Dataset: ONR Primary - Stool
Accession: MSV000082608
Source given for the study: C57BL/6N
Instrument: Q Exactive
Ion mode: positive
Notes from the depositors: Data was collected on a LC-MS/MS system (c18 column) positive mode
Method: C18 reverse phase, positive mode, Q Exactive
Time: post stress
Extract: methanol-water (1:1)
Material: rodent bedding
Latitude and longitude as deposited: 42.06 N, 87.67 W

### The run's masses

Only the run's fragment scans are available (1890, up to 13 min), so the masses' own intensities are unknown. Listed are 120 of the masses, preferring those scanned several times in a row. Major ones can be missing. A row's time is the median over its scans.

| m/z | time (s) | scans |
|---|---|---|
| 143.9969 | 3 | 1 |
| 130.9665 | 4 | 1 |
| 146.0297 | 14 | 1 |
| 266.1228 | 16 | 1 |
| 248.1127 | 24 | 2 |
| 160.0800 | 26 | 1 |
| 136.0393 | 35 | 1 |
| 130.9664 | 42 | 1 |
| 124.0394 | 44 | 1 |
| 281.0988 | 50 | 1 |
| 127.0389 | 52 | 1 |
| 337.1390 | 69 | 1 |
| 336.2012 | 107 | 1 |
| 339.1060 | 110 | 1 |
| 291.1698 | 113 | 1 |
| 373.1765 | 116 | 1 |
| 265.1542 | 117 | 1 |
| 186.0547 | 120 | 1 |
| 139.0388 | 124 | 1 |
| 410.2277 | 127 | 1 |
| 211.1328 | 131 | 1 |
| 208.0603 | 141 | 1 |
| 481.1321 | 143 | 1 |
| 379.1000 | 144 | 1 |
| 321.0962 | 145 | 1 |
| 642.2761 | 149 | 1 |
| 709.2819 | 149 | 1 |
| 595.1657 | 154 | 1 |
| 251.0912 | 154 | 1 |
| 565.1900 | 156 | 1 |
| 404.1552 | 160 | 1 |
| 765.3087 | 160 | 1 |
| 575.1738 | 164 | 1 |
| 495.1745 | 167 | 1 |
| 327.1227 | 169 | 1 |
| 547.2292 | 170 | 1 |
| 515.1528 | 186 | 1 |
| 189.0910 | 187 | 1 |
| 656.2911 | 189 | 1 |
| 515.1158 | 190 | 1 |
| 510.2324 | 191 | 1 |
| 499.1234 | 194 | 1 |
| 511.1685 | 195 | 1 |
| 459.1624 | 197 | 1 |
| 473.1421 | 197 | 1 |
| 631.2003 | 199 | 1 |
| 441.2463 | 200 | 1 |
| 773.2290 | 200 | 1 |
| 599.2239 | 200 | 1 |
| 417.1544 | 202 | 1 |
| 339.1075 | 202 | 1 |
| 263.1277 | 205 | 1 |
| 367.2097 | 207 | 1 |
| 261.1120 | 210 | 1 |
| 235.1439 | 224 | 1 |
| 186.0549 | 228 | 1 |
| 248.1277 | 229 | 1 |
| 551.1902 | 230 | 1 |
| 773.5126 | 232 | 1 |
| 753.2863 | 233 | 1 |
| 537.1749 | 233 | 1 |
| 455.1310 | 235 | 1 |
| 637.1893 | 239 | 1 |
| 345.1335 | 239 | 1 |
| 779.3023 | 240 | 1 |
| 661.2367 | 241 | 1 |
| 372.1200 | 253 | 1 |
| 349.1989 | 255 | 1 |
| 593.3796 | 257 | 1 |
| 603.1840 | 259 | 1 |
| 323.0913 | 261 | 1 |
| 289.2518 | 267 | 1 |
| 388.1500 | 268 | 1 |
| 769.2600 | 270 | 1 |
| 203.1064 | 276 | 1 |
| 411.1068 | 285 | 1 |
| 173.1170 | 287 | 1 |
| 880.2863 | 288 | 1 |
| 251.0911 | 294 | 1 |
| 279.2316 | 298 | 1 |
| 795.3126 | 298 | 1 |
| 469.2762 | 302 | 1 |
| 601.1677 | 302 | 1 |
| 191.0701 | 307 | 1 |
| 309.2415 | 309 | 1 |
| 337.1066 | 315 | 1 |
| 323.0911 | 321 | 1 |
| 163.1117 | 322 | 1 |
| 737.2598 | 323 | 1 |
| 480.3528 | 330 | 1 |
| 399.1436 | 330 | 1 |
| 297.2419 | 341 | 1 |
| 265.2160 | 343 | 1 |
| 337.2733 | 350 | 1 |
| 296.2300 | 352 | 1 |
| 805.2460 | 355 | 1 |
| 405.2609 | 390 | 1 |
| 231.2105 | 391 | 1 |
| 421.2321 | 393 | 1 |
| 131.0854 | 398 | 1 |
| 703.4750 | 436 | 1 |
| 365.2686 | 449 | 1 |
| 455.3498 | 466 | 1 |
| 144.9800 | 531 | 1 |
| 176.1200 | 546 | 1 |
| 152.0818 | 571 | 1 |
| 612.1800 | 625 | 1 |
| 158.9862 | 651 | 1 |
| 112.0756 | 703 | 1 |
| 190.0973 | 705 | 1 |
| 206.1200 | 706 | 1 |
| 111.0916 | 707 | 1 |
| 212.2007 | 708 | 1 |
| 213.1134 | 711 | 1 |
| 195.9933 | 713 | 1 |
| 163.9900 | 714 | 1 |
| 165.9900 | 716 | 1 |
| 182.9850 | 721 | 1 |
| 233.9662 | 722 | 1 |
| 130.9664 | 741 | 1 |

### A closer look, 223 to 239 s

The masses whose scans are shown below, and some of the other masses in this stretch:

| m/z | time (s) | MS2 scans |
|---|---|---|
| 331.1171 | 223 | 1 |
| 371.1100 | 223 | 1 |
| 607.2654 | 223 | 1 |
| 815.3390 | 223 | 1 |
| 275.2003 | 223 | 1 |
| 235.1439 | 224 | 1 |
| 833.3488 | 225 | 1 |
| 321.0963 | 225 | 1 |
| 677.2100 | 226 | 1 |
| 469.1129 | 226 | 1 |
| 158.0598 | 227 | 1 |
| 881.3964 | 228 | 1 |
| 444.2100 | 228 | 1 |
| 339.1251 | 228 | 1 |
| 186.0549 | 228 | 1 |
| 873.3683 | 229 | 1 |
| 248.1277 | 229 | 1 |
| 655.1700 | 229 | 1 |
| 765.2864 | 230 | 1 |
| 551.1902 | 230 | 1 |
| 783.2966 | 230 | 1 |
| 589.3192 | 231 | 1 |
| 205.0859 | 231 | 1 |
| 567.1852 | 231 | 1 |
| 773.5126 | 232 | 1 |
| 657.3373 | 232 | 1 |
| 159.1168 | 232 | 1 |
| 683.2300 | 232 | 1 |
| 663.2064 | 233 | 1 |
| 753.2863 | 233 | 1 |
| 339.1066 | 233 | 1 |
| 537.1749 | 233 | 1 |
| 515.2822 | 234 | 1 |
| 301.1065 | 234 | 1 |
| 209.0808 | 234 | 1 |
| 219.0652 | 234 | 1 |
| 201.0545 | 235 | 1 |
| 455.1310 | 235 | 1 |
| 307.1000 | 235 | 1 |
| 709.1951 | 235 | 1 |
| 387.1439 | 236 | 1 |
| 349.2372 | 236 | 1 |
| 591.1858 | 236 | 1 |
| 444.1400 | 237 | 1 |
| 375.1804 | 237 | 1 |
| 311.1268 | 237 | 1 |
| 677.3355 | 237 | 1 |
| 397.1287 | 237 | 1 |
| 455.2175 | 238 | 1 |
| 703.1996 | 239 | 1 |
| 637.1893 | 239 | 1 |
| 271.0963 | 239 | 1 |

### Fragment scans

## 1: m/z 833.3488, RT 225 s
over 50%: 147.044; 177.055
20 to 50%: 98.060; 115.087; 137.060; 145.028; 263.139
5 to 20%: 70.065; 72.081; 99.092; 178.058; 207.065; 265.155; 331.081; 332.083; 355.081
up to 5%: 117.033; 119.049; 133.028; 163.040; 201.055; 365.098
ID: By mass alone: 137.060 C8H9O2+, 115.087 C5H11N2O+, 99.092 C5H11N2+, 98.060 C5H8NO+, 72.081 C4H10N+, 70.065 C4H8N+.

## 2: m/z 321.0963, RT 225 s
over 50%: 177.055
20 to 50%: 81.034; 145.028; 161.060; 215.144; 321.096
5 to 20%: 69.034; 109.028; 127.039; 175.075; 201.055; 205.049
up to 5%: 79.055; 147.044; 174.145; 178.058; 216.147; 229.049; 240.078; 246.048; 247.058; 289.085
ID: Ion formula C16H17O7+; adduct and structure open. (p = 0.94).
Peak assignments:
- 321.096: C16H17O7+ (precursor)
- 205.049: C11H9O4+
- 201.055: C12H9O3+
- 177.055: C10H9O3+
- 175.075: C11H11O2+
- 161.060: C10H9O2+
- 147.044: C9H7O2+
- 145.028: C9H5O2+
- 127.039: C6H7O3+
- 109.028: C6H5O2+
- 81.034: C5H5O+
- 69.034: C4H5O+

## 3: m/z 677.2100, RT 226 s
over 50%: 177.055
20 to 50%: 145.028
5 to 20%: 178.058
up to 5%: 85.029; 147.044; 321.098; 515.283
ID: helonioside A, COc1cc(C=CC(=O)OCC2OC(CO)(OC3OC(CO)C(O)C(O)C3O)C(OC(=O)C=Cc3ccc(O)c(OC)c3)C2O)ccc1O or a close isomer (C32H38O17, [M+H-H2O]+). (p = 0.93). Class: Cinnamic acids and derivatives.
Peak assignments:
- 177.055: C10H9O3+
- 147.044: C9H7O2+
- 145.028: C9H5O2+

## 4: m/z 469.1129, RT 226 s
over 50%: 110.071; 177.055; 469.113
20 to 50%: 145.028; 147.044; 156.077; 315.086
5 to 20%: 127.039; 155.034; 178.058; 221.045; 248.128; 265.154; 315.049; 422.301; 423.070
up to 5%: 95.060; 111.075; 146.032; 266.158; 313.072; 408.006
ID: By mass alone: 156.077 C6H10N3O2+, 155.034 C7H7O4+, 127.039 C6H7O3+, 110.071 C5H8N3+. Commonly read as 110.071 (histidine immonium), though other structures fit.

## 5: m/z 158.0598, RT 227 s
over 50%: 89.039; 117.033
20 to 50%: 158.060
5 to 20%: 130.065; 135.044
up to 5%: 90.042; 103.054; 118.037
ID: Ion formula C10H8NO+; adduct and structure open. (p = 0.98).
Peak assignments:
- 158.060: C10H8NO+ (precursor)
- 130.065: C9H8N+ loss of CO
- 117.033: C8H5O+ loss of C2H3N
- 89.039: C7H5+ loss of C3H3NO

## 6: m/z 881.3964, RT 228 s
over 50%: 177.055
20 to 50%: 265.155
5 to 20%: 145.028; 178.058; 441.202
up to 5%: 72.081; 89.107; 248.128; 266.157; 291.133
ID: Ion formula C48H57N4O12+; adduct and structure open. (p = 0.97). Class: Cinnamic acids and derivatives.
Peak assignments:
- 441.202: C24H29N2O6+
- 265.155: C14H21N2O3+
- 248.128: C14H18NO3+
- 177.055: C10H9O3+
- 145.028: C9H5O2+

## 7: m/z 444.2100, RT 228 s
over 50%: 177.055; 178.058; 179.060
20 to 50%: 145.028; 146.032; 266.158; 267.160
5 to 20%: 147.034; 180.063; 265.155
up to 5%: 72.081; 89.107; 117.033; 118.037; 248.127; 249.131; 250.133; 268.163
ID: Not annotated.

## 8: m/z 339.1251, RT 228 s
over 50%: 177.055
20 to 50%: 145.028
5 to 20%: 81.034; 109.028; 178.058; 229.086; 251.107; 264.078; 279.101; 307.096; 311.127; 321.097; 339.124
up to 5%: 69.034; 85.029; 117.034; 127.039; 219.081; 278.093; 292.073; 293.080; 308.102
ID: By mass alone: 109.028 C6H5O2+, 81.034 C5H5O+.

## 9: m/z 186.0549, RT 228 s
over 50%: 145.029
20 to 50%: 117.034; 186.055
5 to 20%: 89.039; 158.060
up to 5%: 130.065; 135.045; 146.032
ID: Ion formula C11H8NO2+; adduct and structure open. (p = 1.00).
Peak assignments:
- 186.055: C11H8NO2+ (precursor)
- 158.060: C10H8NO+ loss of CO
- 145.029: C9H5O2+ loss of C2H3N
- 117.034: C8H5O+ loss of C3H3NO
- 89.039: C7H5+ loss of C4H3NO2

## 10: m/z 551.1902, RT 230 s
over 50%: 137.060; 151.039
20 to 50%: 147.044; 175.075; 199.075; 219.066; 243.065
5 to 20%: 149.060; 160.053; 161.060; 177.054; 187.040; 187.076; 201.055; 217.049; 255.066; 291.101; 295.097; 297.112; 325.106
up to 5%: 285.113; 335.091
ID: Likely formula C30H30O10 ([M+H]+, ion C30H31O10+). (p = 0.96).
Peak assignments:
- 335.091: C20H15O5+
- 325.106: C19H17O5+
- 297.112: C18H17O4+
- 295.097: C18H15O4+
- 291.101: C19H15O3+
- 285.113: C17H17O4+
- 243.065: C14H11O4+
- 219.066: C12H11O4+
- 217.049: C12H9O4+
- 201.055: C12H9O3+
- 199.075: C13H11O2+
- 187.076: C12H11O2+
- 187.040: C11H7O3+
- 177.054: C10H9O3+
- 175.075: C11H11O2+
- 161.060: C10H9O2+
- 151.039: C8H7O3+
- 149.060: C9H9O2+
- 147.044: C9H7O2+
- 137.060: C8H9O2+

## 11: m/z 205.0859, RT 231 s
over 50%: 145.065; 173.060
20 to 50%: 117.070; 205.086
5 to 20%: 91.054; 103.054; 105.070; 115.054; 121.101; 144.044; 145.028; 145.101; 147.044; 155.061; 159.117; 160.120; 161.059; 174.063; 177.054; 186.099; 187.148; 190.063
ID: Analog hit: Sinapyl alcohol | COc1cc(C=CCO)cc(OC)c1O | [M+H-H2O]+ | delta +12.0000 | +C. (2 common, 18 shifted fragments) Ion formula C12H13O3+. Treat the relationship as a lead only.
Peak assignments:
- 205.086: C12H13O3+ (precursor)
- 177.054: C10H9O3+ loss of C2H4
- 173.060: C11H9O2+ loss of CH4O
- 161.059: C10H9O2+ loss of C2H4O
- 147.044: C9H7O2+ loss of C3H6O
- 145.065: C10H9O+ loss of C2H4O2
- 145.028: C9H5O2+ loss of C3H8O
- 121.101: C9H13+ loss of C3O3
- 117.070: C9H9+ loss of C3H4O3
- 115.054: C9H7+ loss of C3H6O3
- 105.070: C8H9+
- 103.054: C8H7+
- 91.054: C7H7+

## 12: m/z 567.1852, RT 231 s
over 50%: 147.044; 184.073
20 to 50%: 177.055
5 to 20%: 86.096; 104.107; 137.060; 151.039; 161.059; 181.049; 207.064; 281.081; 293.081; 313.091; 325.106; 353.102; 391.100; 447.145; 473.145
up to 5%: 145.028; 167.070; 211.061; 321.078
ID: By mass alone: 104.107 C5H14NO+, 86.096 C5H12N+.

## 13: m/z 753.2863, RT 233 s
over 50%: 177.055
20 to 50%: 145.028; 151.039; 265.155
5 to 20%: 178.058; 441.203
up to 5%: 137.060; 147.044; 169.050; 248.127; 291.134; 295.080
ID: Likely formula C38H44N2O14 ([M+H]+, ion C38H45N2O14+). (p = 0.92).
Structure candidates for C38H44N2O14 [M+H]+, most likely first:
- COc1cc(C=CC(=O)NCCCCNC(=O)C=Cc2ccc(OC3OC(COC(=O)c4ccc(O)c(OC)c4)C(O)C(O)C3O)c(OC)c2)ccc1O (in silico) 0.17
- something else 0.83
Peak assignments:
- 441.203: C24H29N2O6+
- 265.155: C14H21N2O3+
- 248.127: C14H18NO3+
- 177.055: C10H9O3+
- 151.039: C8H7O3+
- 147.044: C9H7O2+
- 145.028: C9H5O2+
- 137.060: C8H9O2+

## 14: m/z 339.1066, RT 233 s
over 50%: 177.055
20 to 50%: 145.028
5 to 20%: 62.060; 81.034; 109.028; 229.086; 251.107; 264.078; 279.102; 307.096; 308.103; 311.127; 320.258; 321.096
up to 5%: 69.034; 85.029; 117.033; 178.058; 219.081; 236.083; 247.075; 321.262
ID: Ion formula C16H19O8+; adduct and structure open. (p = 1.00). Class: Cinnamic acids and derivatives.
Peak assignments:
- 321.096: C16H17O7+ loss of H2O
- 229.086: C14H13O3+
- 177.055: C10H9O3+
- 145.028: C9H5O2+
- 109.028: C6H5O2+
- 85.029: C4H5O2+
- 81.034: C5H5O+
- 69.034: C4H5O+

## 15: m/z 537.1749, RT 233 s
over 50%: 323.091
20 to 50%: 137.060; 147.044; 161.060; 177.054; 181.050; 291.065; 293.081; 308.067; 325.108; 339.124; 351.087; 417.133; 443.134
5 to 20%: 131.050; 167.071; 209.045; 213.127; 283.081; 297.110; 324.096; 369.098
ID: By mass alone: 167.071 C9H11O3+, 137.060 C8H9O2+.

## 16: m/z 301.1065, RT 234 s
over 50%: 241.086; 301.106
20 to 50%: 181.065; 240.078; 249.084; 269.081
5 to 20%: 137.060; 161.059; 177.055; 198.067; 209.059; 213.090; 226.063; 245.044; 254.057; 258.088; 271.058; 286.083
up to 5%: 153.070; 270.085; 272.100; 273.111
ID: Tentative: 3,4,6-trimethoxyphenanthrene-2,7-diol (C17H16O5, [M+H]+), COc1cc2c(ccc3cc(O)c(OC)c(OC)c32)cc1O, or a close isomer. Class: Benzenoids > Phenanthrenes and derivatives.
Peak assignments:
- 301.106: C17H17O5+ (precursor)
- 286.083: C16H14O5+•
- 273.111: C16H17O4+ loss of CO
- 269.081: C16H13O4+ loss of CH4O
- 258.088: C15H14O4+•
- 254.057: C15H10O4+•
- 241.086: C15H13O3+ loss of C2H4O2
- 240.078: C15H12O3+•
- 226.063: C14H10O3+•
- 213.090: C14H13O2+ loss of C3H4O3
- 209.059: C14H9O2+ loss of C3H8O3
- 198.067: C13H10O2+•
- 181.065: C13H9O+
- 153.070: C12H9+

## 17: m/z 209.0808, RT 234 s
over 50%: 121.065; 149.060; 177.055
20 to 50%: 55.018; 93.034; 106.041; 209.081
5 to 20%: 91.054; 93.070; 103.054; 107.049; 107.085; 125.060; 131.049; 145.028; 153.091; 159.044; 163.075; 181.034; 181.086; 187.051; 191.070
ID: Ion formula C11H13O4+; adduct and structure open. (p = 1.00).
Peak assignments:
- 209.081: C11H13O4+ (precursor)
- 191.070: C11H11O3+ loss of H2O
- 181.086: C10H13O3+ loss of CO
- 177.055: C10H9O3+ loss of CH4O
- 163.075: C10H11O2+ loss of CH2O2
- 159.044: C10H7O2+
- 153.091: C9H13O2+ loss of C2O2
- 149.060: C9H9O2+ loss of C2H4O2
- 145.028: C9H5O2+
- 131.049: C9H7O+ loss of C2H6O3
- 125.060: C7H9O2+ loss of C4H4O2
- 121.065: C8H9O+ loss of C3H4O3
- 107.085: C8H11+
- 107.049: C7H7O+
- 106.041: C7H6O+•
- 103.054: C8H7+
- 93.070: C7H9+
- 93.034: C6H5O+
- 91.054: C7H7+
- 55.018: C3H3O+

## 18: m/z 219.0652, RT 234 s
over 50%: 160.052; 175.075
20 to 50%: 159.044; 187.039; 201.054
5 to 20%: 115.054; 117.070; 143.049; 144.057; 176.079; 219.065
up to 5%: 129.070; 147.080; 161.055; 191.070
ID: Ion formula C12H11O4+; adduct and structure open. (p = 1.00).
Peak assignments:
- 219.065: C12H11O4+ (precursor)
- 201.054: C12H9O3+ loss of H2O
- 187.039: C11H7O3+ loss of CH4O
- 175.075: C11H11O2+ loss of CO2
- 160.052: C10H8O2+•
- 159.044: C10H7O2+ loss of C2H4O2
- 143.049: C10H7O+ loss of C2H4O3
- 117.070: C9H9+
- 115.054: C9H7+

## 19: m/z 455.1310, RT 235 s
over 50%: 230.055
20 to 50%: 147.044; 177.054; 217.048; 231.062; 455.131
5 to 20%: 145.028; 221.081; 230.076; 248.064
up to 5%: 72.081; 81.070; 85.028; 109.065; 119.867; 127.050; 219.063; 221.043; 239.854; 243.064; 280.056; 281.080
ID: Likely formula C22H24O9 ([M+Na]+, ion C22H24NaO9+). (p = 0.93).
Structure candidates for C22H24O9 [M+Na]+, most likely first:
- COc1cc(C(=O)C(CO)Oc2c(OC)cc(C=CC=O)cc2OC)cc(OC)c1O (in silico) 0.15
- COC(=O)C=Cc1ccc(OC(CO)C(=O)c2cc(OC)c(O)c(OC)c2)c(OC)c1 (in silico) 0.07
- something else 0.78
Peak assignments:
- 455.131: C22H24NaO9+ (precursor)
- 230.055: C11H11NaO4+•
- 221.081: C12H13O4+
- 217.048: C10H10NaO4+
- 177.054: C10H9O3+
- 147.044: C9H7O2+
- 145.028: C9H5O2+
- 85.028: C4H5O2+

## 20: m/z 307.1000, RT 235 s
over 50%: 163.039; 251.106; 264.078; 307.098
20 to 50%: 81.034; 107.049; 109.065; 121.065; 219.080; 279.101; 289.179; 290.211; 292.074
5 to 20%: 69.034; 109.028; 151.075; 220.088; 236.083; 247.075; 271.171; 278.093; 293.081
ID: By mass alone: 121.065 C8H9O+, 109.065 C7H9O+, 109.028 C6H5O2+, 107.049 C7H7O+, 81.034 C5H5O+, 69.034 C4H5O+.

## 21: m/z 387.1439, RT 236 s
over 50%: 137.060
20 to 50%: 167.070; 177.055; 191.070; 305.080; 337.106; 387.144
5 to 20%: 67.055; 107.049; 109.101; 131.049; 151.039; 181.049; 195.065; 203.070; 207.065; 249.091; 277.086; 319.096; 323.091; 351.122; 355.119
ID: Ion formula C21H23O7+; adduct and structure open. (p = 1.00).
Peak assignments:
- 387.144: C21H23O7+ (precursor)
- 351.122: C21H19O5+ loss of 2 H2O
- 337.106: C20H17O5+
- 323.091: C19H15O5+
- 319.096: C20H15O4+
- 305.080: C19H13O4+
- 277.086: C18H13O3+
- 249.091: C17H13O2+
- 207.065: C11H11O4+
- 203.070: C12H11O3+
- 195.065: C10H11O4+
- 191.070: C11H11O3+
- 181.049: C9H9O4+
- 177.055: C10H9O3+
- 167.070: C9H11O3+
- 151.039: C8H7O3+
- 137.060: C8H9O2+
- 131.049: C9H7O+
- 109.101: C8H13+
- 107.049: C7H7O+
- 67.055: C5H7+

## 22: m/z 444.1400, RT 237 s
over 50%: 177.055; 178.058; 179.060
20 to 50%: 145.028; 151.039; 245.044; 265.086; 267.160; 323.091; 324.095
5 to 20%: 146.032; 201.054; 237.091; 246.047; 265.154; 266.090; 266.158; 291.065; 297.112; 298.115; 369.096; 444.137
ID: Unassigned.

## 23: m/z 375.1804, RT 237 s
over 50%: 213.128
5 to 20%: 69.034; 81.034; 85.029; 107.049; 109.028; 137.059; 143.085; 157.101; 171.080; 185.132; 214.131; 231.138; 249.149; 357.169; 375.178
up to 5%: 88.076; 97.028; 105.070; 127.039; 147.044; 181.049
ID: Ion formula C21H27O6+; adduct and structure open. (p = 0.99).
Peak assignments:
- 375.178: C21H27O6+ (precursor)
- 357.169: C21H25O5+ loss of H2O
- 249.149: C15H21O3+
- 231.138: C15H19O2+
- 213.128: C15H17O+
- 185.132: C14H17+
- 171.080: C12H11O+
- 157.101: C12H13+
- 143.085: C11H11+
- 137.059: C8H9O2+
- 109.028: C6H5O2+
- 107.049: C7H7O+
- 85.029: C4H5O2+
- 81.034: C5H5O+
- 69.034: C4H5O+

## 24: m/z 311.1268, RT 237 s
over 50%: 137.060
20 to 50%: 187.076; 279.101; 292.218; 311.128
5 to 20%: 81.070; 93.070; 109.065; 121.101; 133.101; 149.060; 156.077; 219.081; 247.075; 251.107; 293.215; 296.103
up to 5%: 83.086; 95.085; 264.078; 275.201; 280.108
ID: Ion formula C19H19O4+; adduct and structure open. (p = 0.99).
Peak assignments:
- 311.128: C19H19O4+ (precursor)
- 279.101: C18H15O3+ loss of CH4O
- 251.107: C17H15O2+ loss of C2H4O2
- 247.075: C17H11O2+
- 219.081: C16H11O+ loss of C3H8O3
- 187.076: C12H11O2+
- 149.060: C9H9O2+
- 137.060: C8H9O2+
- 133.101: C10H13+
- 121.101: C9H13+
- 109.065: C7H9O+
- 95.085: C7H11+
- 93.070: C7H9+
- 83.086: C6H11+
- 81.070: C6H9+

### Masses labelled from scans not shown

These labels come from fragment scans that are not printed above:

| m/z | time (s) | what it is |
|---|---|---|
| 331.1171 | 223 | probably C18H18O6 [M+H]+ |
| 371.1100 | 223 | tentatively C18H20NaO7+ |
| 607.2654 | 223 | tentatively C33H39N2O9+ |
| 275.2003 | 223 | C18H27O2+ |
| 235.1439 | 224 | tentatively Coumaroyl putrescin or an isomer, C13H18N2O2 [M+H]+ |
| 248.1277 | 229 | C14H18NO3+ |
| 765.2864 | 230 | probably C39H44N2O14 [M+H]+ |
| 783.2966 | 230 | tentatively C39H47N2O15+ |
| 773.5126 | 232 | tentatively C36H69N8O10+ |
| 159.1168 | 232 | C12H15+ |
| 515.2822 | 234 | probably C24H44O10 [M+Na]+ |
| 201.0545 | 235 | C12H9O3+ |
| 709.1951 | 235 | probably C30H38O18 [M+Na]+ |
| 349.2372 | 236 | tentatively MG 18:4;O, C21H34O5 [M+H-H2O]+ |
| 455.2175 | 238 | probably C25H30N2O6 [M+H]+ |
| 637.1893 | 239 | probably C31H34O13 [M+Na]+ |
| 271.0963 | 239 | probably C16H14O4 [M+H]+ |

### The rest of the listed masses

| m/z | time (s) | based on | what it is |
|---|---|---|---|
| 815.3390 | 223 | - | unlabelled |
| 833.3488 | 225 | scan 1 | unlabelled |
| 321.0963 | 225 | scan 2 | C16H17O7+ |
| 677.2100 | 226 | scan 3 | helonioside A or an isomer, C32H38O17 [M+H-H2O]+ |
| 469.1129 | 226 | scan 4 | unlabelled |
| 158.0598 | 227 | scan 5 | C10H8NO+ |
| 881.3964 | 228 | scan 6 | C48H57N4O12+ |
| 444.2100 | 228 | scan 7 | unlabelled |
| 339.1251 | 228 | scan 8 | unlabelled |
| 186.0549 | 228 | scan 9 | C11H8NO2+ |
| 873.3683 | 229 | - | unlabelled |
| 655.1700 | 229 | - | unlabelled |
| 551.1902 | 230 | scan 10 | probably C30H30O10 [M+H]+ |
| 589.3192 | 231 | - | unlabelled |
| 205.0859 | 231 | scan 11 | C12H13O3+ |
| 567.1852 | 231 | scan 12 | unlabelled |
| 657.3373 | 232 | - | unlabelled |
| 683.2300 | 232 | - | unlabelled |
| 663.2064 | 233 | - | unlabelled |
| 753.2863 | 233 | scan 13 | probably C38H44N2O14 [M+H]+ |
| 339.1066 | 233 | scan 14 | C16H19O8+ |
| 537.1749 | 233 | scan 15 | unlabelled |
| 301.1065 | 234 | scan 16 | tentatively 3,4,6-trimethoxyphenanthrene-2,7-diol or an isomer, C17H16O5 [M+H]+ |
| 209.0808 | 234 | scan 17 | C11H13O4+ |
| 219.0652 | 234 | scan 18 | C12H11O4+ |
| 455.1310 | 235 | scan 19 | probably C22H24O9 [M+Na]+ |
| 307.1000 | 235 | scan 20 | unlabelled |
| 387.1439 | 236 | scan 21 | C21H23O7+ |
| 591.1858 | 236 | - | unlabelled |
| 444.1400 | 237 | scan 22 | unlabelled |
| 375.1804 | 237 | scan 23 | C21H27O6+ |
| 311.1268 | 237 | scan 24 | C19H19O4+ |
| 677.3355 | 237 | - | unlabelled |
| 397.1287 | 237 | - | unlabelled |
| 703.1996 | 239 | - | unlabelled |